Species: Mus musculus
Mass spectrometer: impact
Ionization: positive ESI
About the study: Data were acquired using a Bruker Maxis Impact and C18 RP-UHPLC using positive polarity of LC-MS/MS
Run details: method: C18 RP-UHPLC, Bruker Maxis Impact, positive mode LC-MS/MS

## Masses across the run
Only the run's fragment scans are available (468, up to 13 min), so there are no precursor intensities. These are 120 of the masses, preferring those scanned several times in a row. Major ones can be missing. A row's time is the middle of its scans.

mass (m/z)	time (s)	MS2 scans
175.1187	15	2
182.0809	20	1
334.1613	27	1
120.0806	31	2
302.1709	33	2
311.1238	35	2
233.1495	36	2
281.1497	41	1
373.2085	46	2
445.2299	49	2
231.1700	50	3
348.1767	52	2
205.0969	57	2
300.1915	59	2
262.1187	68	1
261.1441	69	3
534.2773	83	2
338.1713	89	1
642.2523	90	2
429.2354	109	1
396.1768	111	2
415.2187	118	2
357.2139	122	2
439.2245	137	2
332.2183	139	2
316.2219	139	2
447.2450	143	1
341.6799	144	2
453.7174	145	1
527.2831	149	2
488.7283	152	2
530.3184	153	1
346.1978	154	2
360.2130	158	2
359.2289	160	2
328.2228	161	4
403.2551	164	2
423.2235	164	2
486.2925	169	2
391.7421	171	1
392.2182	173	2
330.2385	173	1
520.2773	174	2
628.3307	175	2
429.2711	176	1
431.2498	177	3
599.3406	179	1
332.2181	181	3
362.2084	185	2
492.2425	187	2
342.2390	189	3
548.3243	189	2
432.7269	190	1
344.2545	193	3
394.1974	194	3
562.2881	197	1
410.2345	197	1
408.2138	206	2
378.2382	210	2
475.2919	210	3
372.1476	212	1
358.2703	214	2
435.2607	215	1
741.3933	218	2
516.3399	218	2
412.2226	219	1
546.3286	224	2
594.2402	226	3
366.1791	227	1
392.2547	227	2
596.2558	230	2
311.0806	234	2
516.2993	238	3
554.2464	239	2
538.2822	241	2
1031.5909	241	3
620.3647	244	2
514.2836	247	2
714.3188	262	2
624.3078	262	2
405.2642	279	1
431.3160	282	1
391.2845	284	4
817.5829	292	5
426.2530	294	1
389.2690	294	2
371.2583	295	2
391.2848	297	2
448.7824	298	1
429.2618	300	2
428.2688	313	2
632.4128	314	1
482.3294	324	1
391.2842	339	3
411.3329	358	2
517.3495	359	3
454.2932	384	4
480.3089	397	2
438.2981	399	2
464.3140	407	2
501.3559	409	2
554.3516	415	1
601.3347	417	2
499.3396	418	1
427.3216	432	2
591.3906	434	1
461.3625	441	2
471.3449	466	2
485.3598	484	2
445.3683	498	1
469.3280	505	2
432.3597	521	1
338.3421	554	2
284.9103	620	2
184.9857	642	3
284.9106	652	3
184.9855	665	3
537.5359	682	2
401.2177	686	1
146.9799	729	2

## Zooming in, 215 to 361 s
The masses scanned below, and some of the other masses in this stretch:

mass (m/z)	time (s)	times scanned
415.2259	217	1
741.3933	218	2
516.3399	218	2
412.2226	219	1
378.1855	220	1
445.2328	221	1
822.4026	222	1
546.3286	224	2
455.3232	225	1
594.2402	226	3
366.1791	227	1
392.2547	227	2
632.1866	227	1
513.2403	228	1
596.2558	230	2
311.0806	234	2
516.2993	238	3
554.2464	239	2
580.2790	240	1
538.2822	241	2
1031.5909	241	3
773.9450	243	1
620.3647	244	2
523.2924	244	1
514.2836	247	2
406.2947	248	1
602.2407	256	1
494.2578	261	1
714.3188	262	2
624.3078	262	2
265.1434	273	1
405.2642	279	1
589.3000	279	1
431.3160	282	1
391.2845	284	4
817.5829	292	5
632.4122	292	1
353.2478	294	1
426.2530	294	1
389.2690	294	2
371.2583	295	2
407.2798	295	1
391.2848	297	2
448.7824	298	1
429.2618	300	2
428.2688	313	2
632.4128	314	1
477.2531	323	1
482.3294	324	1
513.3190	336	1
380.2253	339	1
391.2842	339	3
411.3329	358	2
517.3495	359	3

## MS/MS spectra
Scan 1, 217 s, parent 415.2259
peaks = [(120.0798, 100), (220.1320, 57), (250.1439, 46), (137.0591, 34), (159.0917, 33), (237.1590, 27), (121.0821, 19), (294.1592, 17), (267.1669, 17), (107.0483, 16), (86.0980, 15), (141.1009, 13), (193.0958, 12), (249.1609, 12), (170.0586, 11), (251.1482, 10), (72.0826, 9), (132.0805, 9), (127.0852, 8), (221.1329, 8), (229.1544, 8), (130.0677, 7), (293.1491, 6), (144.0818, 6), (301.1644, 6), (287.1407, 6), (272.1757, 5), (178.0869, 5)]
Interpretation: By mass alone: 159.0917 C10H11N2+, 132.0805 C9H10N+. Commonly read as 159.0917 (tryptophan immonium), though other structures fit.

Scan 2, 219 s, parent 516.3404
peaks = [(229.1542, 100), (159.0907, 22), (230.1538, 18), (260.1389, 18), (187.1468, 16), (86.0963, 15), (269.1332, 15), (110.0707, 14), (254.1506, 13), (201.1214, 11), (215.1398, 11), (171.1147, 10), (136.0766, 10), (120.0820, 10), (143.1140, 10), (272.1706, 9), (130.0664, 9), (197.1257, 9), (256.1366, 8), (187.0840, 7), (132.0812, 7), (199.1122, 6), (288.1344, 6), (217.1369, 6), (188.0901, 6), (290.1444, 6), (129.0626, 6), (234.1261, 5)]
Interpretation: Ion C24H46N5O7+, likely [M+H]+ of C24H45N5O7; structure open. A better scan would help confirm this.
Assigned peaks:
  272.1706 = C11H22N5O3+
  269.1332 = C9H21N2O7+
  260.1389 = C14H18N3O2+
  254.1506 = C14H22O4+•
  230.1538 = C15H20NO+
  229.1542 = C11H21N2O3+
  199.1122 = C14H15O+
  159.0907 = C10H11N2+
  132.0812 = C9H10N+
  110.0707 = C5H8N3+
  86.0963 = C5H12N+

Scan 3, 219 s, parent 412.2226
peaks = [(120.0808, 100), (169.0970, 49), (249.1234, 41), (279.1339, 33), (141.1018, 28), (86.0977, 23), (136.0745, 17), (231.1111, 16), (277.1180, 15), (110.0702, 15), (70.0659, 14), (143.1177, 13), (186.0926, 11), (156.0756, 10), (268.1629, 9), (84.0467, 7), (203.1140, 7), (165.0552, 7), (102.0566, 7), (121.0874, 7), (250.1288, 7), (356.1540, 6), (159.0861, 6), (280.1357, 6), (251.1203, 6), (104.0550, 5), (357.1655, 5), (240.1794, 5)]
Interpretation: Ion C23H30N3O4+, likely [M+H]+ of C23H29N3O4; structure open. A better scan would help confirm this.
Assigned peaks:
  279.1339 = C14H19N2O4+
  277.1180 = C14H17N2O4+
  249.1234 = C13H17N2O3+
  169.0970 = C8H13N2O2+
  165.0552 = C9H9O3+
  156.0756 = C6H10N3O2+
  143.1177 = C7H15N2O+
  141.1018 = C7H13N2O+
  136.0745 = C8H10NO+
  110.0702 = C5H8N3+
  70.0659 = C4H8N+
Candidates for C23H29N3O4 [M+H]+, with the chance of each:
  Phe-Val-Phe, CC(C)C(NC(=O)C(N)Cc1ccccc1)C(=O)NC(Cc1ccccc1)C(=O)O, p=0.08
  Val-Phe-Phe, CC(C)C(N)C(=O)NC(Cc1ccccc1)C(=O)NC(Cc1ccccc1)C(=O)O, p=0.05
  not listed, p=0.87

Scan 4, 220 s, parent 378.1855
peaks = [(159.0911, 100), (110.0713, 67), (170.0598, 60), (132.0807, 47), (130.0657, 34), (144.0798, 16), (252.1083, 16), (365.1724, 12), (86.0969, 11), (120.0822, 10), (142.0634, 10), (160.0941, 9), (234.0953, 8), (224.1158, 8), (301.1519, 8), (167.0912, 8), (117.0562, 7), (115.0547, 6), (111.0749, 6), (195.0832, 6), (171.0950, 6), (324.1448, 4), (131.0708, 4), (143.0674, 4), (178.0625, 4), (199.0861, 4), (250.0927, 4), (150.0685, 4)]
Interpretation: By mass alone: 167.0912 C6H15O5+, 159.0911 C10H11N2+, 132.0807 C9H10N+, 110.0713 C5H8N3+. Commonly read as 159.0911 (tryptophan immonium), 110.0713 (histidine immonium), though other structures fit.

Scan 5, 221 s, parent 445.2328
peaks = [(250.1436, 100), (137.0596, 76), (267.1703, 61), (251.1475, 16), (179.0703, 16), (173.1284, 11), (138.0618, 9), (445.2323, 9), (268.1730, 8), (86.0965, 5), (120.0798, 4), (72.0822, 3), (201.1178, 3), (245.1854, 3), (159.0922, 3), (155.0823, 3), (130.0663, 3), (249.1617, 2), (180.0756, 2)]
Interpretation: [M+H]+ of C24H32N2O6; best candidate, uncertain: JBIR-94, COc1cc(CCC(=O)NCCCCNC(=O)CCc2ccc(O)c(OC)c2)ccc1O.
Assigned peaks:
  445.2323 = C24H33N2O6+ precursor
  267.1703 = C14H23N2O3+
  250.1436 = C14H20NO3+
  179.0703 = C10H11O3+
  173.1284 = C8H17N2O2+
  137.0596 = C8H9O2+
  86.0965 = C5H12N+
Candidates for C24H32N2O6 [M+H]+, with the chance of each:
  JBIR-94, COc1cc(CCC(=O)NCCCCNC(=O)CCc2ccc(O)c(OC)c2)ccc1O, p=0.67
  not listed, p=0.33

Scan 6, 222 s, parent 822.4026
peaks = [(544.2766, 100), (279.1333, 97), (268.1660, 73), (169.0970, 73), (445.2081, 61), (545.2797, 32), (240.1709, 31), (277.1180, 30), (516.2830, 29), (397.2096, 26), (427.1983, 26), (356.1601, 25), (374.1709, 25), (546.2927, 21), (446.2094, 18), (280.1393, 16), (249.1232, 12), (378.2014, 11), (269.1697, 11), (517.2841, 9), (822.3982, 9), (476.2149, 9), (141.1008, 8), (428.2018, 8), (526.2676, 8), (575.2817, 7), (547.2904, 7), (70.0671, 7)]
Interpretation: Ion C41H56N7O11+, likely [M+H]+ of C41H55N7O11; structure open. Class: Carboxylic acids and derivatives.
Assigned peaks:
  822.3982 = C41H56N7O11+ precursor
  575.2817 = C27H39N6O8+
  544.2766 = C27H38N5O7+
  445.2081 = C22H29N4O6+
  378.2014 = C19H28N3O5+
  279.1333 = C14H19N2O4+
  277.1180 = C14H17N2O4+
  268.1660 = C13H22N3O3+
  249.1232 = C13H17N2O3+
  240.1709 = C12H22N3O2+
  169.0970 = C8H13N2O2+

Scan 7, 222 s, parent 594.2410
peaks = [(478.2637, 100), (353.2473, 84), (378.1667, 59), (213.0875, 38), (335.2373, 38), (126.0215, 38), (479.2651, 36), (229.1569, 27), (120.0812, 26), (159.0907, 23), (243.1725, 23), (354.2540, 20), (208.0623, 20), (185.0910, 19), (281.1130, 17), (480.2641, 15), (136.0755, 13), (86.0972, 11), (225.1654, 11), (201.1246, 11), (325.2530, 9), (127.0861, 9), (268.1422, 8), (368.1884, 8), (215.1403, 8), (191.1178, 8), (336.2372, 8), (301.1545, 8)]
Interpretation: Best ion formula, uncertain: C26H44NO10S2+.
Assigned peaks:
  378.1667 = C21H30O2S2+•
  368.1884 = C19H30NO4S+
  354.2540 = C24H34O2+•
  353.2473 = C24H33O2+
  336.2372 = C16H34NO6+
  335.2373 = C24H31O+
  325.2530 = C23H33O+
  136.0755 = C8H10NO+
  126.0215 = C2H8NO3S+
  86.0972 = C5H12N+

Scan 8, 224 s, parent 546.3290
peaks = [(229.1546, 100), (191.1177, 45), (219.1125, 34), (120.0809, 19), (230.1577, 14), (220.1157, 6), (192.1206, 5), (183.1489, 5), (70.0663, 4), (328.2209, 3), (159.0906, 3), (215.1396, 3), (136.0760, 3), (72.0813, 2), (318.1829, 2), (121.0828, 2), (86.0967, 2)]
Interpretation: Ion C28H44N5O6+, likely [M+H]+ of C28H43N5O6; structure open. Class: Polypeptides.
Assigned peaks:
  229.1546 = C11H21N2O3+
  219.1125 = C12H15N2O2+
  191.1177 = C11H15N2O+
  183.1489 = C10H19N2O+

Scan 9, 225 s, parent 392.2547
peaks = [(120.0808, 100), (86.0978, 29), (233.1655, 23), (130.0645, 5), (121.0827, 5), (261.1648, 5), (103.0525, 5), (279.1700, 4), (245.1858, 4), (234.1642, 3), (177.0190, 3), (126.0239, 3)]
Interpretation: Tentatively Phe-Leu-Ile, CCC(C)C(NC(=O)C(CC(C)C)NC(=O)C(N)Cc1ccccc1)C(=O)O or a related isomer (C21H33N3O4, [M+H]+).
Assigned peaks:
  279.1700 = C15H23N2O3+
  233.1655 = C14H21N2O+
  130.0645 = C9H8N+

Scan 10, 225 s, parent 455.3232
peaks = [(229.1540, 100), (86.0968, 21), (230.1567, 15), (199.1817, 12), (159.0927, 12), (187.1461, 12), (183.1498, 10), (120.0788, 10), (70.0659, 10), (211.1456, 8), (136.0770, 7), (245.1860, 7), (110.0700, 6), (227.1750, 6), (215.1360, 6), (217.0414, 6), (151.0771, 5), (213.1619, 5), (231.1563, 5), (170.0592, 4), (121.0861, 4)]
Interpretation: The ion is C23H43N4O5+. A better scan would help confirm this.
Assigned peaks:
  245.1860 = C12H25N2O3+
  229.1540 = C11H21N2O3+
  227.1750 = C12H23N2O2+
  183.1498 = C10H19N2O+
  170.0592 = C11H8NO+
  121.0861 = C5H13O3+
  86.0968 = C5H12N+
  70.0659 = C4H8N+

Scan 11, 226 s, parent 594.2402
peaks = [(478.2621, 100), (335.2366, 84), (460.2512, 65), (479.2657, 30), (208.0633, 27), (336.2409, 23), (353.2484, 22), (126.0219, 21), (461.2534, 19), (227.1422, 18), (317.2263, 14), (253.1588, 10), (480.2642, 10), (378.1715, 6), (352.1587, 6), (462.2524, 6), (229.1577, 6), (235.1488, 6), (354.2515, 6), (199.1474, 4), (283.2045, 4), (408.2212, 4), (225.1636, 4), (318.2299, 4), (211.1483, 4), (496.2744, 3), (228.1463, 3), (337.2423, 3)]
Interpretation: Ion C26H44NO10S2+, likely [M+H]+ of C26H43NO10S2; structure open.

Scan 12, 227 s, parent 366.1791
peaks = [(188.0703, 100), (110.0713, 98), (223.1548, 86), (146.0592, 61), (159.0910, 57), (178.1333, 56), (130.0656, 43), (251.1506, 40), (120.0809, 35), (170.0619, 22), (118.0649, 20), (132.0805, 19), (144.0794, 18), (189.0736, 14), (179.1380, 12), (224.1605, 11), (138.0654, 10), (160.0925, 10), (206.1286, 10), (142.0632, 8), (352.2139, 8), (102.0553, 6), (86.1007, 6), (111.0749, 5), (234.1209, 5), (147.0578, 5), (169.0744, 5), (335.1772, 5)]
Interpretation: By mass alone: 159.0910 C10H11N2+, 138.0654 C6H8N3O+, 132.0805 C9H10N+, 118.0649 C8H8N+, 110.0713 C5H8N3+, 102.0553 C4H8NO2+. Commonly read as 159.0910 (tryptophan immonium), 110.0713 (histidine immonium), though other structures fit.

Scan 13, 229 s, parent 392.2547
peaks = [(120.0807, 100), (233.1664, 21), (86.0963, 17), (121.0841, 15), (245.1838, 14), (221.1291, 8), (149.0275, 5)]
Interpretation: Tentatively Phe-Leu-Ile, CCC(C)C(NC(=O)C(CC(C)C)NC(=O)C(N)Cc1ccccc1)C(=O)O or a related isomer (C21H33N3O4, [M+H]+).
Assigned peaks:
  221.1291 = C12H17N2O2+
  86.0963 = C5H12N+

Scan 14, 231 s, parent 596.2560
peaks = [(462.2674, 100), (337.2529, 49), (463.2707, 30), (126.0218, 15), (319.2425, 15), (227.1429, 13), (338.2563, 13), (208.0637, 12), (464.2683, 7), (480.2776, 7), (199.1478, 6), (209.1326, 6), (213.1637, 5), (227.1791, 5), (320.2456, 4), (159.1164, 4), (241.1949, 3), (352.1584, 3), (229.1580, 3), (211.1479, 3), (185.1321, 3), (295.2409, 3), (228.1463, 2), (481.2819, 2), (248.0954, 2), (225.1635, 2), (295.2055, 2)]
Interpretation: The ion is C26H46NO10S2+.

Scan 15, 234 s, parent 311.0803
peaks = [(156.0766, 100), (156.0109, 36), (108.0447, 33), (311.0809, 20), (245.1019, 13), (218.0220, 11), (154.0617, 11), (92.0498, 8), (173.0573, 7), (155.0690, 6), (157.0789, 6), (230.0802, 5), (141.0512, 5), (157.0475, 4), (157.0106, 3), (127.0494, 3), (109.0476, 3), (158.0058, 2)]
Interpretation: [M+H]+ of C12H14N4O4S, probably Sulfadimethoxine, COc1cc(NS(=O)(=O)c2ccc(N)cc2)nc(OC)n1. Class: Benzene and substituted derivatives.
Assigned peaks:
  311.0809 = C12H15N4O4S+ precursor
  218.0220 = C6H8N3O4S+ from *S(=O)(=O)Nc1cc(OC)nc(OC)n1
  156.0766 = C6H10N3O2+ from *Nc1cc(OC)nc(OC)n1
  156.0109 = C6H6NO2S+ from *S(=O)(=O)c1ccc(N)cc1
  154.0617 = C6H8N3O2+ from *Nc1cc(OC)nc(OC)n1
  108.0447 = C6H6NO+
  92.0498 = C6H6N+ from *c1ccc(N)cc1
Candidates for C12H14N4O4S [M+H]+, with the chance of each:
  Sulfadimethoxine, COc1cc(NS(=O)(=O)c2ccc(N)cc2)nc(OC)n1, p=0.79
  sulphamoprine, COc1cc(OC)nc(NS(=O)(=O)c2ccc(N)cc2)n1, p=0.09
  Sulfadoxine, COc1ncnc(NS(=O)(=O)c2ccc(N)cc2)c1OC, p=0.05
  not listed, p=0.07

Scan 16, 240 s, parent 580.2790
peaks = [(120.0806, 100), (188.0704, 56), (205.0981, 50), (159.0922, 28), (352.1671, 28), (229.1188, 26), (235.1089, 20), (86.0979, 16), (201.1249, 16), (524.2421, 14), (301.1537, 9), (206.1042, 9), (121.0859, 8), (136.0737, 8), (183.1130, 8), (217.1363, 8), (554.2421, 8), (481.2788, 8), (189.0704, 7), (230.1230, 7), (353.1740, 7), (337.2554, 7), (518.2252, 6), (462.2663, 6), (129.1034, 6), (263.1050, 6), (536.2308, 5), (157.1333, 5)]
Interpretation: By mass alone: 157.1333 C8H17N2O+.

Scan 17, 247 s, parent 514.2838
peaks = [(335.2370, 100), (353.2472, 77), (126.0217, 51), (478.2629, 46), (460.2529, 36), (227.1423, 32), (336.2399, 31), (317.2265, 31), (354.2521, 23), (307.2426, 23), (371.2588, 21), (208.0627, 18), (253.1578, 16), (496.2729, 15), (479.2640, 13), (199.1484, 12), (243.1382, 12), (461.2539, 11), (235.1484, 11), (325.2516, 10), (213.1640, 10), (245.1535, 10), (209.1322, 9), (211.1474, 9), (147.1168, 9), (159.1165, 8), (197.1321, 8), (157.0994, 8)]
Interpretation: [M+H]+ of C26H43NO7S; best candidate, uncertain: 7-oxo-taurodeoxycholate, CC(CCC(=O)NCCS(=O)(=O)O)C1CCC2C3C(=O)CC4CC(O)CCC4(C)C3CC(O)C12C. Class: Steroids and steroid derivatives.
Assigned peaks:
  496.2729 = C26H42NO6S+ loss of H2O
  478.2629 = C26H40NO5S+ loss of 2 H2O
  371.2588 = C24H35O3+
  353.2472 = C24H33O2+
  335.2370 = C24H31O+
  325.2516 = C23H33O+
  317.2265 = C24H29+
  307.2426 = C23H31+
  253.1578 = C18H21O+
  245.1535 = C16H21O2+
  243.1382 = C16H19O2+
  235.1484 = C18H19+
  227.1423 = C16H19O+
  213.1640 = C16H21+
  211.1474 = C16H19+
  209.1322 = C16H17+
  208.0627 = C7H14NO4S+
  199.1484 = C15H19+
  197.1321 = C15H17+
  159.1165 = C12H15+
  147.1168 = C11H15+
  126.0217 = C2H8NO3S+
Candidates for C26H43NO7S [M+H]+, with the chance of each:
  7-oxo-taurodeoxycholate, CC(CCC(=O)NCCS(=O)(=O)O)C1CCC2C3C(=O)CC4CC(O)CCC4(C)C3CC(O)C12C, p=0.70
  not listed, p=0.30

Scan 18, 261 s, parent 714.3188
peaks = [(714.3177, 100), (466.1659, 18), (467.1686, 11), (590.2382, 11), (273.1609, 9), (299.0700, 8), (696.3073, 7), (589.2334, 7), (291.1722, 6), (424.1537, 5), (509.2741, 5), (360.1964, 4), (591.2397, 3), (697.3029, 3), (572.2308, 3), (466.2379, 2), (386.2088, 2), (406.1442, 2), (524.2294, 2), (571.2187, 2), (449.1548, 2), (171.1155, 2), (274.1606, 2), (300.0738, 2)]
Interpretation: Formula candidates: C37H46F2N3O9+ 0.50; C38H47F3N3O5S+ 0.50. Mass differences fit H2O to 696.3073.

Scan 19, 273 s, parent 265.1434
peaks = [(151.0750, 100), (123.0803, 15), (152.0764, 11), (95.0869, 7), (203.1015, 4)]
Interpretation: [M+H]+ of C15H20O4; best candidate, uncertain: Gamma-CEHC, Cc1c(O)cc2c(c1C)OC(C)(CCC(=O)O)CC2. Class: Benzopyrans.
Assigned peaks:
  151.0750 = C9H11O2+
  123.0803 = C8H11O+
Candidates for C15H20O4 [M+H]+, with the chance of each:
  Gamma-CEHC, Cc1c(O)cc2c(c1C)OC(C)(CCC(=O)O)CC2, p=0.59
  Cc1cc2c(c(C)c1O)CC(CC(=O)O)C(C)(C)O2, p=0.05
  Cc1cc2c(c(C)c1O)CCC(C)(CCC(=O)O)O2, p=0.04
  Cc1cc(O)c(C)c2c1OC(C)(CCC(=O)O)CC2, p=0.03
  not listed, p=0.29

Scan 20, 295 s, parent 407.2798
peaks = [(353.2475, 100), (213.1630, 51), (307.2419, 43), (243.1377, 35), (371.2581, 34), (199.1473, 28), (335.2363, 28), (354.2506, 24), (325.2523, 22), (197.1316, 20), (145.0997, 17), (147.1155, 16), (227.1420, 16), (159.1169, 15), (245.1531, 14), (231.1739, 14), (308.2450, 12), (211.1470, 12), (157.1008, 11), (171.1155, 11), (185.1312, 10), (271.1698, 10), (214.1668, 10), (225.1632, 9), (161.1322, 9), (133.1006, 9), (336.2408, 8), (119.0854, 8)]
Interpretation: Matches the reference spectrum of 3-alpha-7-beta-12-keto. Formula C24H38O5, ion [M+H]+, structure CC12CCC(O)CC1CC(O)C1C2CC(=O)C2(C)C(C(C)CCC(=O)O)CCC12.
Assigned peaks:
  371.2581 = C24H35O3+ loss of 2 H2O
  353.2475 = C24H33O2+ loss of 3 H2O
  335.2363 = C24H31O+
  325.2523 = C23H33O+
  307.2419 = C23H31+
  245.1531 = C16H21O2+
  231.1739 = C16H23O+
  213.1630 = C16H21+
  211.1470 = C16H19+
  199.1473 = C15H19+
  197.1316 = C15H17+
  185.1312 = C14H17+
  161.1322 = C12H17+
  159.1169 = C12H15+
  157.1008 = C12H13+
  133.1006 = C10H13+
  119.0854 = C9H11+

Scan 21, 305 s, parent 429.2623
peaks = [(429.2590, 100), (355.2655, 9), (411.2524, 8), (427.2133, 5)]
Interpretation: Appears at about the same time as scan 20, and together they fit one molecule, C24H38O5, as [M+H]+ there and [M+Na]+ here. So this ion is probably C24H38NaO5+.

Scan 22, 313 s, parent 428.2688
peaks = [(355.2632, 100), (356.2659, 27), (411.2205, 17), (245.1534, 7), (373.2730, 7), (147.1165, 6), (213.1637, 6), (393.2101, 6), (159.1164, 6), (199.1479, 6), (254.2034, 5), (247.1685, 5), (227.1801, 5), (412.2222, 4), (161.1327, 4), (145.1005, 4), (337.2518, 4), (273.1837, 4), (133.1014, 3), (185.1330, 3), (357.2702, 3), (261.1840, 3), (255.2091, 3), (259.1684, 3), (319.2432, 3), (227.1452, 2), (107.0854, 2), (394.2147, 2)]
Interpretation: By mass alone: 159.1164 C12H15+, 147.1165 C11H15+.

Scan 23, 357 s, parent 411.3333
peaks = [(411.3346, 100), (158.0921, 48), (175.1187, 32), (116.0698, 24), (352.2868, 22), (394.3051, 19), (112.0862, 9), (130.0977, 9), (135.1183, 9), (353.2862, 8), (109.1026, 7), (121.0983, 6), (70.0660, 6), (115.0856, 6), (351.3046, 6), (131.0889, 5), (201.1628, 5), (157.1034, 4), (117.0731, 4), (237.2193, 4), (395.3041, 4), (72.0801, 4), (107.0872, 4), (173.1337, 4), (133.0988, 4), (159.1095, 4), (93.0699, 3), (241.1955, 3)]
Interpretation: Tentatively the lipid FA 16:1 amide of arginine (C22H42N4O3, [M+H]+).
Assigned peaks:
  411.3346 = C22H43N4O3+ precursor
  394.3051 = C22H40N3O3+ loss of NH3
  201.1628 = C15H21+
  175.1187 = C6H15N4O2+
  158.0921 = C6H12N3O2+
  130.0977 = C5H12N3O+
  116.0698 = C5H10NO2+
  115.0856 = C5H11N2O+
  112.0862 = C5H10N3+
  93.0699 = C7H9+
  72.0801 = C4H10N+
  70.0660 = C4H8N+

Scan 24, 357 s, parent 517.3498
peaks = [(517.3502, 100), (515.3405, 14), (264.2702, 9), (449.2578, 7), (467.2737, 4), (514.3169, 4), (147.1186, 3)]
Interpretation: Best ion formula, uncertain: C29H50NaO6+. A better scan would help confirm this.

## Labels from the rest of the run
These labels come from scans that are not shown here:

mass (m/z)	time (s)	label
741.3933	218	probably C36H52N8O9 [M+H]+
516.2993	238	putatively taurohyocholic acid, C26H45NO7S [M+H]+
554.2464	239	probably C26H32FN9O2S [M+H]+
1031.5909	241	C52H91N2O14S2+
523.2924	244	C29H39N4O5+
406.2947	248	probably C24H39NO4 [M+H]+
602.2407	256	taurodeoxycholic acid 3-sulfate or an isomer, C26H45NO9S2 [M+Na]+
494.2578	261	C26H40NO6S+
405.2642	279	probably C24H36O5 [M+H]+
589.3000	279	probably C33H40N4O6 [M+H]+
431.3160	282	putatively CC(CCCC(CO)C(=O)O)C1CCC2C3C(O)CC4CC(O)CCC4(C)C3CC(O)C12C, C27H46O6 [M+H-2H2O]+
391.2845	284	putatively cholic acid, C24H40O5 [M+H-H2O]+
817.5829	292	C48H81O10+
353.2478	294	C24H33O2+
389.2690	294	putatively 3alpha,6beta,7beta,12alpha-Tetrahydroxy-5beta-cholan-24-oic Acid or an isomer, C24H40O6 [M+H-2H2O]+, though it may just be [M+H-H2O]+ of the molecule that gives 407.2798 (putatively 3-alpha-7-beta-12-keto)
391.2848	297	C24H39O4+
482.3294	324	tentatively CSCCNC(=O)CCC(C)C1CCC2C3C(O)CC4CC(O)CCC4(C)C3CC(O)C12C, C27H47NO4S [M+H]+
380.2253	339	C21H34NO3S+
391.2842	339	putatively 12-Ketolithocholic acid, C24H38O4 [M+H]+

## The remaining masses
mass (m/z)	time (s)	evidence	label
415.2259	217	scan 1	unknown
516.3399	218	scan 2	probably C24H45N5O7 [M+H]+
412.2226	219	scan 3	probably C23H29N3O4 [M+H]+
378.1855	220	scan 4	unknown
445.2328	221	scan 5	tentatively JBIR-94, C24H32N2O6 [M+H]+
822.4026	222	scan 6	probably C41H55N7O11 [M+H]+
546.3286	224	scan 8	probably C28H43N5O6 [M+H]+
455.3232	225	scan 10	probably C23H43N4O5+
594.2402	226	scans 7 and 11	probably C26H43NO10S2 [M+H]+
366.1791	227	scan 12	unknown
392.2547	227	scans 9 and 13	tentatively Phe-Leu-Ile or an isomer, C21H33N3O4 [M+H]+
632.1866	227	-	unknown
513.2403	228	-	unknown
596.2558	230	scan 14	probably C26H46NO10S2+
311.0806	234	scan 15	likely Sulfadimethoxine, C12H14N4O4S [M+H]+, often an added standard
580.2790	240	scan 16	unknown
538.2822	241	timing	probably [M+Na]+ of the molecule that gives 516.2993 (putatively taurohyocholic acid)
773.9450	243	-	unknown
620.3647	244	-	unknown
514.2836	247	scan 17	tentatively 7-oxo-taurodeoxycholate, C26H43NO7S [M+H]+
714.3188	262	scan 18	unknown
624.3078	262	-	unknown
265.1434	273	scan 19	tentatively Gamma-CEHC, C15H20O4 [M+H]+
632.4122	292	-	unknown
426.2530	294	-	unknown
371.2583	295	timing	probably [M+H-2H2O]+ of the molecule that gives 407.2798 (putatively 3-alpha-7-beta-12-keto)
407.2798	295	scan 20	putatively 3-alpha-7-beta-12-keto, C24H38O5 [M+H]+
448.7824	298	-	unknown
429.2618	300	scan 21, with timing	probably [M+Na]+ of the molecule that gives 407.2798 (putatively 3-alpha-7-beta-12-keto)
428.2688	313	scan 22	unknown
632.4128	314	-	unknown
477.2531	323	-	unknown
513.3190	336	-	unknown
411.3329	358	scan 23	tentatively FA 16:1 amide of arginine, C22H42N4O3 [M+H]+
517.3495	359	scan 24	tentatively C29H50NaO6+

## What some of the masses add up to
- At 238 s, 2 masses probably come from one molecule, putatively taurohyocholic acid (C26H45NO7S): 516.2993 [M+H]+ and 538.2822 [M+Na]+.
- At 295 s, 3 masses probably come from one molecule, putatively 3-alpha-7-beta-12-keto (C24H38O5): 407.2798 [M+H]+, 429.2618 [M+Na]+ and 371.2583 [M+H-2H2O]+.